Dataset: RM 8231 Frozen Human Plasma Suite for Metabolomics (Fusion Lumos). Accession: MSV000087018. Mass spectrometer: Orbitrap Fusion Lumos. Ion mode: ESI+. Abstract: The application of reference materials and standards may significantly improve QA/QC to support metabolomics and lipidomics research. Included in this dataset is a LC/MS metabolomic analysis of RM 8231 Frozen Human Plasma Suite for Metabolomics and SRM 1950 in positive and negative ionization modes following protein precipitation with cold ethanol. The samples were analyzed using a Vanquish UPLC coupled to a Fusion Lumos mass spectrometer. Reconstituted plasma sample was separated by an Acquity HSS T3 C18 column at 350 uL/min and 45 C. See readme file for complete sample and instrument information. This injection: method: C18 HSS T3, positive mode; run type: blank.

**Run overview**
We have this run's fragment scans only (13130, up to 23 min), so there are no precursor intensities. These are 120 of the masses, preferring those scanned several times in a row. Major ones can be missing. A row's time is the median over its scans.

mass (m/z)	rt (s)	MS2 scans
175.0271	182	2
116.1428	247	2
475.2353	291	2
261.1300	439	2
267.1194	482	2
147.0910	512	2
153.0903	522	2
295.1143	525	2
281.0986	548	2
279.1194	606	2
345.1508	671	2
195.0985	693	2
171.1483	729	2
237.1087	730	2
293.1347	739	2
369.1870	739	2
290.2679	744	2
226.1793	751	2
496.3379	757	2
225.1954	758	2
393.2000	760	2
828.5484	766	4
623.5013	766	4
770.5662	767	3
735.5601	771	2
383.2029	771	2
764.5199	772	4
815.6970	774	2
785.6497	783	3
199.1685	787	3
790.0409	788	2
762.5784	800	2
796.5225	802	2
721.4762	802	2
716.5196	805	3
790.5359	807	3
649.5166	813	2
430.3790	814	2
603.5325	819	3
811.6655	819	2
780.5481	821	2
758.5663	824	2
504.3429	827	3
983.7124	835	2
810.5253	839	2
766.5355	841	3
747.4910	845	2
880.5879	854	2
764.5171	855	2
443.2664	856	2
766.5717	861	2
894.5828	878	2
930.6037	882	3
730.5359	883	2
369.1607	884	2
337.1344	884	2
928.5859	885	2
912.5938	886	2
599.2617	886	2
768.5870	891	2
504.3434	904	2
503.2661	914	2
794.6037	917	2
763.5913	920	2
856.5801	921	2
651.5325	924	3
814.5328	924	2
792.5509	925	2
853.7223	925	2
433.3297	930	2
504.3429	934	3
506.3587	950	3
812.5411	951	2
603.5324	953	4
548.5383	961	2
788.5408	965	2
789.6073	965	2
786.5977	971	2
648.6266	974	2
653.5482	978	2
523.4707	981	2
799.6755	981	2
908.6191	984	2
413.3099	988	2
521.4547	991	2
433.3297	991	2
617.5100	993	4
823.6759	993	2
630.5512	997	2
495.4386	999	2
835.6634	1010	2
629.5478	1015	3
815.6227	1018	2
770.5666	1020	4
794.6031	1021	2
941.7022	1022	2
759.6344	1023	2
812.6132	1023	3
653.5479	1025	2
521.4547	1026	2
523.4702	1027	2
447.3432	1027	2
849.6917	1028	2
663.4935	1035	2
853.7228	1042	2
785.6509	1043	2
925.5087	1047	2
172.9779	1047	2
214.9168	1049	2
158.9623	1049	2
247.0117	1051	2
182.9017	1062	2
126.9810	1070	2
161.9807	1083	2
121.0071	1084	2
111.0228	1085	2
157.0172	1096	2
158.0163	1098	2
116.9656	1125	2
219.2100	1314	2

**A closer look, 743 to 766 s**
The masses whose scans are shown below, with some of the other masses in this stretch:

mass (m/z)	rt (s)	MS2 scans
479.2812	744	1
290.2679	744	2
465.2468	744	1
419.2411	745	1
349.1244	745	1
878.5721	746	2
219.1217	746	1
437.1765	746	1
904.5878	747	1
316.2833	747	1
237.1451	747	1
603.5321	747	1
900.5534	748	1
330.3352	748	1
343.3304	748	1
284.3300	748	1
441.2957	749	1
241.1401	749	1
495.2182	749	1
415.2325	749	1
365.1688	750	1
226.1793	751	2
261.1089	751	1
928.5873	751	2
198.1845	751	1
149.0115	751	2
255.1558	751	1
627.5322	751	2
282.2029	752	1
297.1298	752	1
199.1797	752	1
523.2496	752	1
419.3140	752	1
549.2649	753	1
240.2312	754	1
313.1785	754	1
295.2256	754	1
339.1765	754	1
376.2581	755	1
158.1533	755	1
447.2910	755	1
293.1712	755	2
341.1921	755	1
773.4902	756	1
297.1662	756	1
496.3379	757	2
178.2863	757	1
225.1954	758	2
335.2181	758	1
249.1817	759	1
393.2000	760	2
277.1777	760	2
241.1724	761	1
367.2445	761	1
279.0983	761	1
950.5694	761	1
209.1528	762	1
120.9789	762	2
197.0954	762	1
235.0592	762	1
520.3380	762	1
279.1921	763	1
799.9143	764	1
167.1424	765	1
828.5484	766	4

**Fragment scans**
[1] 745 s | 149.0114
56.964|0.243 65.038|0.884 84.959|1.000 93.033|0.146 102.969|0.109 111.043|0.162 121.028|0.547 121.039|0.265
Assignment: Mass differences fit C2H6O to 102.969.

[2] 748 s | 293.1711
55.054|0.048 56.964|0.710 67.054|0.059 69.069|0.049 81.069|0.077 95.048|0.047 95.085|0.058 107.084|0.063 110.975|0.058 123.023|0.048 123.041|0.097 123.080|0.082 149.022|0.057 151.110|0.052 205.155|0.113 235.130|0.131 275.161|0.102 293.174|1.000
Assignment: Tentative composition C17H25O4+.

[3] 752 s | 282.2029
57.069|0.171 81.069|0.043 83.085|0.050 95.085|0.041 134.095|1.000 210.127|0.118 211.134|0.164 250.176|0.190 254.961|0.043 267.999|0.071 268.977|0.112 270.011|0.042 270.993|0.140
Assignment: Mass differences fit CH4O to 250.176. Small ions: 57.069 C4H9+.

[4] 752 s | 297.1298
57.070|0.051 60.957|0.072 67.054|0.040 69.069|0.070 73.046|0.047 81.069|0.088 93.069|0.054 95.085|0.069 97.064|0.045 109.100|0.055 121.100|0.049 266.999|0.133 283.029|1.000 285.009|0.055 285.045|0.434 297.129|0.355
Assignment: Tentative composition C13H22NaO6+. This spectrum alone may not be enough to confirm it. Much of the strong signal is not assigned to this ion.

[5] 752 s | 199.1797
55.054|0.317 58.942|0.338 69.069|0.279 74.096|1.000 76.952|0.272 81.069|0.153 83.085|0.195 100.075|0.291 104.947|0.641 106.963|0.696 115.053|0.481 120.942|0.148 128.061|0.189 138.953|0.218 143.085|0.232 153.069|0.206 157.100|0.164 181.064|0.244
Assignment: Ion C11H23N2O+, likely [M+H]+ of C11H22N2O; structure open.

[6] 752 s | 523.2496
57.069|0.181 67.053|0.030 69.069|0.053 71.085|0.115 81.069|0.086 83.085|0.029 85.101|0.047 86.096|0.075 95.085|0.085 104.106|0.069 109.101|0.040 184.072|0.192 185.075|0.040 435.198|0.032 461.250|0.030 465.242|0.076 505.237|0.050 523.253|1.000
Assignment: Mass differences fit H2O to 505.237. Small ions: 109.101 C8H13+, 104.106 C5H14NO+, 95.085 C7H11+, 86.096 C5H12N+, 85.101 C6H13+, 83.085 C6H11+, 81.069 C6H9+, 71.085 C5H11+, 69.069 C5H9+, 67.053 C5H7+, 57.069 C4H9+.

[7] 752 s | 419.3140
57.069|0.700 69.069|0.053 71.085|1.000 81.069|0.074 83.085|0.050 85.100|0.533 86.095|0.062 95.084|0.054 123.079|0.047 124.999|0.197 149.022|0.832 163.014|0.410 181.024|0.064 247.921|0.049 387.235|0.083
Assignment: Candidate ion formulas, none certain: C26H43O4+ 0.80. Assuming C26H43O4+: fragments: 149.022 C8H5O3+, 123.079 C8H11O+, 95.084 C7H11+, 85.100 C6H13+, 83.085 C6H11+, 81.069 C6H9+, 71.085 C5H11+, 69.069 C5H9+, 57.069 C4H9+.

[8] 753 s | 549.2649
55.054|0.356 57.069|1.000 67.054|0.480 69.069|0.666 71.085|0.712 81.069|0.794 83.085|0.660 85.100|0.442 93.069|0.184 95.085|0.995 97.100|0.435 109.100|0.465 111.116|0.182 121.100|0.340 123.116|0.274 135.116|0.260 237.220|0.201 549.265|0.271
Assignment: Small ions: 135.116 C10H15+, 123.116 C9H15+, 121.100 C9H13+, 111.116 C8H15+, 109.100 C8H13+, 97.100 C7H13+, 95.085 C7H11+, 93.069 C7H9+, 85.100 C6H13+, 83.085 C6H11+, 81.069 C6H9+, 71.085 C5H11+, 69.069 C5H9+, 67.054 C5H7+, 57.069 C4H9+, 55.054 C4H7+. Candidate ion formulas, none certain: C27H42NaO10+ 0.34; C24H41N2O12+ 0.11.

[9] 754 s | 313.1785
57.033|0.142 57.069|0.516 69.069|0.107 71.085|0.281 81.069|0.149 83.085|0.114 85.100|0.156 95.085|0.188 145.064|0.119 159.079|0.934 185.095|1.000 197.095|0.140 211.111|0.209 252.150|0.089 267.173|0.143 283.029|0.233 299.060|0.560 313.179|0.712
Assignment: Mass differences fit CH2O2 to 267.173. Small ions: 95.085 C7H11+, 85.100 C6H13+, 83.085 C6H11+, 81.069 C6H9+, 71.085 C5H11+, 69.069 C5H9+, 57.069 C4H9+, 57.033 C3H5O+.

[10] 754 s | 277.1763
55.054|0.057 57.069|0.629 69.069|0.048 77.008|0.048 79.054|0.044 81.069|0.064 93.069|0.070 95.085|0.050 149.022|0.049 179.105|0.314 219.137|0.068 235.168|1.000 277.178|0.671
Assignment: Small ions: 93.069 C7H9+, 81.069 C6H9+, 57.069 C4H9+, 55.054 C4H7+. Candidate ion formulas, none certain: C15H26NaO3+ 0.08.

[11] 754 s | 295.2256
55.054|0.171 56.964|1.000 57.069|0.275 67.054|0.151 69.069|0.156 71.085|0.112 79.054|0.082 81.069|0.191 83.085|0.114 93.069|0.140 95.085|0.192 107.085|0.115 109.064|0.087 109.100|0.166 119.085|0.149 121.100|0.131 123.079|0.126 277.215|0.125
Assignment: Composition C18H31O3+; not identified further.
Annotated peaks:
- m/z 55.054 C4H7+
- m/z 57.069 C4H9+
- m/z 67.054 C5H7+
- m/z 69.069 C5H9+
- m/z 71.085 C5H11+
- m/z 79.054 C6H7+
- m/z 81.069 C6H9+
- m/z 83.085 C6H11+
- m/z 93.069 C7H9+
- m/z 95.085 C7H11+
- m/z 107.085 C8H11+
- m/z 109.064 C7H9O+
- m/z 109.100 C8H13+
- m/z 119.085 C9H11+
- m/z 121.100 C9H13+
- m/z 123.079 C8H11O+
- m/z 277.215 C18H29O2+ (H2O lost)

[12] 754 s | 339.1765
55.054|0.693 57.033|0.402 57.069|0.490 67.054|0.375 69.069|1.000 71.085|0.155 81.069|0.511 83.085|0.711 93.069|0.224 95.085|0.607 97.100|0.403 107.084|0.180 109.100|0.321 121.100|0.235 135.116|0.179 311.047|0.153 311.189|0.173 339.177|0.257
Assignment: Small ions: 135.116 C10H15+, 121.100 C9H13+, 109.100 C8H13+, 107.084 C8H11+, 97.100 C7H13+, 95.085 C7H11+, 93.069 C7H9+, 83.085 C6H11+, 81.069 C6H9+, 71.085 C5H11+, 69.069 C5H9+, 67.054 C5H7+, 57.069 C4H9+, 57.033 C3H5O+, 55.054 C4H7+. Candidate ion formulas, none certain: C16H28NaO6+ 0.21; C22H27OS+ 0.16.

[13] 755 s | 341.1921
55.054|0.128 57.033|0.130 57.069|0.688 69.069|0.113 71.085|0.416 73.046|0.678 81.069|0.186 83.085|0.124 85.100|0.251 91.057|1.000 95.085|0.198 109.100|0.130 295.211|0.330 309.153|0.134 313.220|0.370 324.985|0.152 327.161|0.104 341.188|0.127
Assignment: Small ions: 109.100 C8H13+, 95.085 C7H11+, 85.100 C6H13+, 83.085 C6H11+, 81.069 C6H9+, 71.085 C5H11+, 69.069 C5H9+, 57.069 C4H9+, 57.033 C3H5O+, 55.054 C4H7+.

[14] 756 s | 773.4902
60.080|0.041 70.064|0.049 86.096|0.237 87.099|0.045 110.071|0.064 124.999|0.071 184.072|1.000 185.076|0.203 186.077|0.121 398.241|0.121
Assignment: Small ions: 110.071 C5H8N3+, 86.096 C5H12N+.

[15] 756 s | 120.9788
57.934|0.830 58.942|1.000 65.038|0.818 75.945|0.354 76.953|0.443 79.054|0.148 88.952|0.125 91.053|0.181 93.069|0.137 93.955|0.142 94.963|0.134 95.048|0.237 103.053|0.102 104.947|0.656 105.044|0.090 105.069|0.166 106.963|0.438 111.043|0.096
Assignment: Reads as inorganic or metal-containing ion.

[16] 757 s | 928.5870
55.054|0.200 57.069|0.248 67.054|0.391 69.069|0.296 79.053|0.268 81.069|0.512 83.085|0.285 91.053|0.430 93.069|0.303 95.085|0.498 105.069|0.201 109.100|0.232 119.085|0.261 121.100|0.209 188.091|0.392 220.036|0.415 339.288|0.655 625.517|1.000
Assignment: Ion C49H87NO13P+, likely [M+H]+ of C49H86NO13P; structure open.
Annotated peaks:
- m/z 55.054 C4H7+
- m/z 57.069 C4H9+
- m/z 67.054 C5H7+
- m/z 69.069 C5H9+
- m/z 79.053 C6H7+
- m/z 81.069 C6H9+
- m/z 83.085 C6H11+
- m/z 91.053 C7H7+
- m/z 93.069 C7H9+
- m/z 95.085 C7H11+
- m/z 105.069 C8H9+
- m/z 109.100 C8H13+
- m/z 119.085 C9H11+
- m/z 121.100 C9H13+
- m/z 188.091 C8H14NO4+
- m/z 220.036 C7H11NO5P+
- m/z 339.288 C21H39O3+

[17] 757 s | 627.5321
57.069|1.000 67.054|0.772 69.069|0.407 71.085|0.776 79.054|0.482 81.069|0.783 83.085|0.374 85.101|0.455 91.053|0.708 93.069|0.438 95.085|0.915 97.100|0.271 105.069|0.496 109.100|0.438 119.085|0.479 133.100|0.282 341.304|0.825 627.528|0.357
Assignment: Tentative composition C41H71O4+.
Annotated peaks:
- m/z 57.069 C4H9+
- m/z 67.054 C5H7+
- m/z 69.069 C5H9+
- m/z 71.085 C5H11+
- m/z 79.054 C6H7+
- m/z 81.069 C6H9+
- m/z 83.085 C6H11+
- m/z 85.101 C6H13+
- m/z 91.053 C7H7+
- m/z 93.069 C7H9+
- m/z 95.085 C7H11+
- m/z 97.100 C7H13+
- m/z 105.069 C8H9+
- m/z 109.100 C8H13+
- m/z 119.085 C9H11+
- m/z 133.100 C10H13+
- m/z 341.304 C21H41O3+
- m/z 627.528 precursor

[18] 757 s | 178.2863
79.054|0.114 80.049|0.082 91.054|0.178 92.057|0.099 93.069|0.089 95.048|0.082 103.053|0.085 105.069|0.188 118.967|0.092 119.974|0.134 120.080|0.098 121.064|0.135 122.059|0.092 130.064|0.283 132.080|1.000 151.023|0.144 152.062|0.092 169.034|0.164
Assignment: Not annotated.

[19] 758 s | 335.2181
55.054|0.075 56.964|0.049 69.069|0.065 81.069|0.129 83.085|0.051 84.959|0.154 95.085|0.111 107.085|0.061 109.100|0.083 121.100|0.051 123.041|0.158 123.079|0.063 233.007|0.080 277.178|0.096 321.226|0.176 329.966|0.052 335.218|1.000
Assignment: Tentative composition C18H32NaO4+. A better scan would help confirm this.
Annotated peaks:
- m/z 55.054 C4H7+
- m/z 69.069 C5H9+
- m/z 81.069 C6H9+
- m/z 83.085 C6H11+
- m/z 95.085 C7H11+
- m/z 107.085 C8H11+
- m/z 109.100 C8H13+
- m/z 121.100 C9H13+
- m/z 123.041 C5H8NaO2+
- m/z 123.079 C8H11O+
- m/z 335.218 precursor

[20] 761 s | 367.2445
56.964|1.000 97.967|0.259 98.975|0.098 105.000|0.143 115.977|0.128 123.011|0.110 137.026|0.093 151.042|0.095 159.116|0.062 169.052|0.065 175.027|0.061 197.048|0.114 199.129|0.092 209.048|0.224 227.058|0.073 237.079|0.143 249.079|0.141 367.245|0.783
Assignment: Small ions: 159.116 C12H15+.

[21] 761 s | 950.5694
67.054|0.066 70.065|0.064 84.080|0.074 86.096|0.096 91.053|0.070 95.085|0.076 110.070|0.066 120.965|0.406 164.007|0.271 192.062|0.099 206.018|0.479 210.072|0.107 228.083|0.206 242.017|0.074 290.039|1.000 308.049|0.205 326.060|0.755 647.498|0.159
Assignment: Ion C49H86NNaO13P+, likely [M+Na]+ of C49H86NO13P; structure open. This ion alone may not settle the call.
Annotated peaks:
- m/z 67.054 C5H7+
- m/z 70.065 C4H8N+
- m/z 84.080 C5H10N+
- m/z 86.096 C5H12N+
- m/z 91.053 C7H7+
- m/z 95.085 C7H11+
- m/z 164.007 C2H8NNaO4P+
- m/z 192.062 C8H11NNaO3+
- m/z 206.018 C4H10NNaO5P+
- m/z 210.072 C8H13NNaO4+
- m/z 228.083 C8H15NNaO5+
- m/z 242.017 C7H10NNaO5P+
- m/z 290.039 C8H14NNaO7P+
- m/z 308.049 C8H16NNaO8P+
- m/z 326.060 C8H18NNaO9P+

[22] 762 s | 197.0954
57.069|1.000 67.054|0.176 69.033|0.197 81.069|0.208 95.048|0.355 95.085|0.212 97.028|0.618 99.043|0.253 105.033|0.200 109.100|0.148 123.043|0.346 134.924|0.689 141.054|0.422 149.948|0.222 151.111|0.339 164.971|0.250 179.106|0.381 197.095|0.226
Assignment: Tentative composition C14H13O+. Much of the strong signal is not assigned to this ion.

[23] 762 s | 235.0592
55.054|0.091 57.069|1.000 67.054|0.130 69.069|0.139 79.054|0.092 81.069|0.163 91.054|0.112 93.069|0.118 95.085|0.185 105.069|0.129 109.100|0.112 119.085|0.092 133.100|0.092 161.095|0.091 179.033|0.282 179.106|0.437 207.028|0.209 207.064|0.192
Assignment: Composition C12H11O5+; not identified further.

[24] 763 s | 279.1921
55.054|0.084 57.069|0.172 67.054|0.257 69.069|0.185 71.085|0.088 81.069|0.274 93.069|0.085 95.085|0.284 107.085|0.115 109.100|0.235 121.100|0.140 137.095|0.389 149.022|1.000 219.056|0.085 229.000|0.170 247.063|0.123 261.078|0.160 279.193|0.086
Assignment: Tentative composition C15H28NaO3+. A better scan would help confirm this.
Annotated peaks:
- m/z 55.054 C4H7+
- m/z 57.069 C4H9+
- m/z 67.054 C5H7+
- m/z 69.069 C5H9+
- m/z 71.085 C5H11+
- m/z 81.069 C6H9+
- m/z 93.069 C7H9+
- m/z 95.085 C7H11+
- m/z 107.085 C8H11+
- m/z 109.100 C8H13+
- m/z 121.100 C9H13+
- m/z 137.095 C9H13O+
- m/z 279.193 precursor

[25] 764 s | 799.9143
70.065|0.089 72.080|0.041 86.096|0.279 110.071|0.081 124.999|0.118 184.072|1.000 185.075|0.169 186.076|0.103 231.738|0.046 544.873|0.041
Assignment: Small ions: 110.071 C5H8N3+, 86.096 C5H12N+, 70.065 C4H8N+.

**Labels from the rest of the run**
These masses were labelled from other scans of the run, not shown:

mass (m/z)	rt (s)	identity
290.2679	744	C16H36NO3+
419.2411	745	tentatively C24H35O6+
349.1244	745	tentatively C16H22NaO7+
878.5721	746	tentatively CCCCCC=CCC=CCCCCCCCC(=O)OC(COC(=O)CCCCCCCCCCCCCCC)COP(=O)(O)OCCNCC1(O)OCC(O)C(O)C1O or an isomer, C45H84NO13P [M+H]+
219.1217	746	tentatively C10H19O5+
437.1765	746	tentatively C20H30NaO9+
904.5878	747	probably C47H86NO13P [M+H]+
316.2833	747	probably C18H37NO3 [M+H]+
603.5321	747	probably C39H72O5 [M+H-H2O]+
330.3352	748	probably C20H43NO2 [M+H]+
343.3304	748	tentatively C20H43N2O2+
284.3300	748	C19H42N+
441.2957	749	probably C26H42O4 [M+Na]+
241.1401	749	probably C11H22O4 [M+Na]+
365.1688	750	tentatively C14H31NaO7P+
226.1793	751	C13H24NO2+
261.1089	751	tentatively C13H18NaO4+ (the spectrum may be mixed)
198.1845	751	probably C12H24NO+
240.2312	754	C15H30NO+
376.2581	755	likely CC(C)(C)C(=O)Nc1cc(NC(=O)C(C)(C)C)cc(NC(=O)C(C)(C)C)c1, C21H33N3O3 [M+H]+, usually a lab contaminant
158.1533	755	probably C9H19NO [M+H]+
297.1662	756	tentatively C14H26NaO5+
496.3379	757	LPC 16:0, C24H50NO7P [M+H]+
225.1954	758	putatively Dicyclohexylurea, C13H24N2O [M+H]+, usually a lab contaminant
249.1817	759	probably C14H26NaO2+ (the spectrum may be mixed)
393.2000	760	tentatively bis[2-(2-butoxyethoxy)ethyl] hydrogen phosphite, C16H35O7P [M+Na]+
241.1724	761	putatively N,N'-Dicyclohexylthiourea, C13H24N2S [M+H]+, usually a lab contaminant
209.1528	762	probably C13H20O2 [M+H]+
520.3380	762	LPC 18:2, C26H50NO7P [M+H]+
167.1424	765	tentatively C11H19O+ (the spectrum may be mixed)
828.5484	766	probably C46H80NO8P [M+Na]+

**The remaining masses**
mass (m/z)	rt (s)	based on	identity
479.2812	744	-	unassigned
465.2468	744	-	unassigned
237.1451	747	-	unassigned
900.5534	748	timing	probably [M+Na]+ of the molecule that gives 878.5721 (C45H84NO13P)
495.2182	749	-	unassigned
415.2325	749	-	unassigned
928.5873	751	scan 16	probably C49H86NO13P [M+H]+
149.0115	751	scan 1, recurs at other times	unassigned (perhaps background, or a peak's tail)
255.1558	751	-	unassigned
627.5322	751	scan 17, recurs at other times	tentatively C41H71O4+ (perhaps background, or a peak's tail)
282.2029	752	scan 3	unassigned
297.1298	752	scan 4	tentatively C13H22NaO6+ (the spectrum may be mixed)
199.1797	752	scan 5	probably C11H22N2O [M+H]+
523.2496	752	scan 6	unassigned
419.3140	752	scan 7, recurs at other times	unassigned (perhaps background, or a peak's tail)
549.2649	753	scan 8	unassigned
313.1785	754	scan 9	unassigned
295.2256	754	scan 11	C18H31O3+
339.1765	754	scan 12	unassigned
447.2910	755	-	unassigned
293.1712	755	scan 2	tentatively C17H25O4+
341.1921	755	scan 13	unassigned
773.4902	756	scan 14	unassigned
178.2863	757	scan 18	unassigned
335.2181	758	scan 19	tentatively C18H32NaO4+
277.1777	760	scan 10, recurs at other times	unassigned (perhaps background, or a peak's tail)
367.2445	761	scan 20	unassigned
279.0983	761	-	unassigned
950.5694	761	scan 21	probably C49H86NO13P [M+Na]+
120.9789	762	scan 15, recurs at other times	probably an inorganic or metal-containing ion (perhaps background, or a peak's tail)
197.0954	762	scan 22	tentatively C14H13O+ (the spectrum may be mixed)
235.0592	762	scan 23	probably C12H11O5+
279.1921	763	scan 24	tentatively C15H28NaO3+
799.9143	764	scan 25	unassigned

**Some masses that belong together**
- At 746 s, 2 masses probably come from one molecule, tentatively CCCCCC=CCC=CCCCCCCCC(=O)OC(COC(=O)CCCCCCCCCCCCCCC)COP(=O)(O)OCCNCC1(O)OCC(O)C(O)C1O or an isomer (C45H84NO13P): 878.5721 [M+H]+ and 900.5534 [M+Na]+.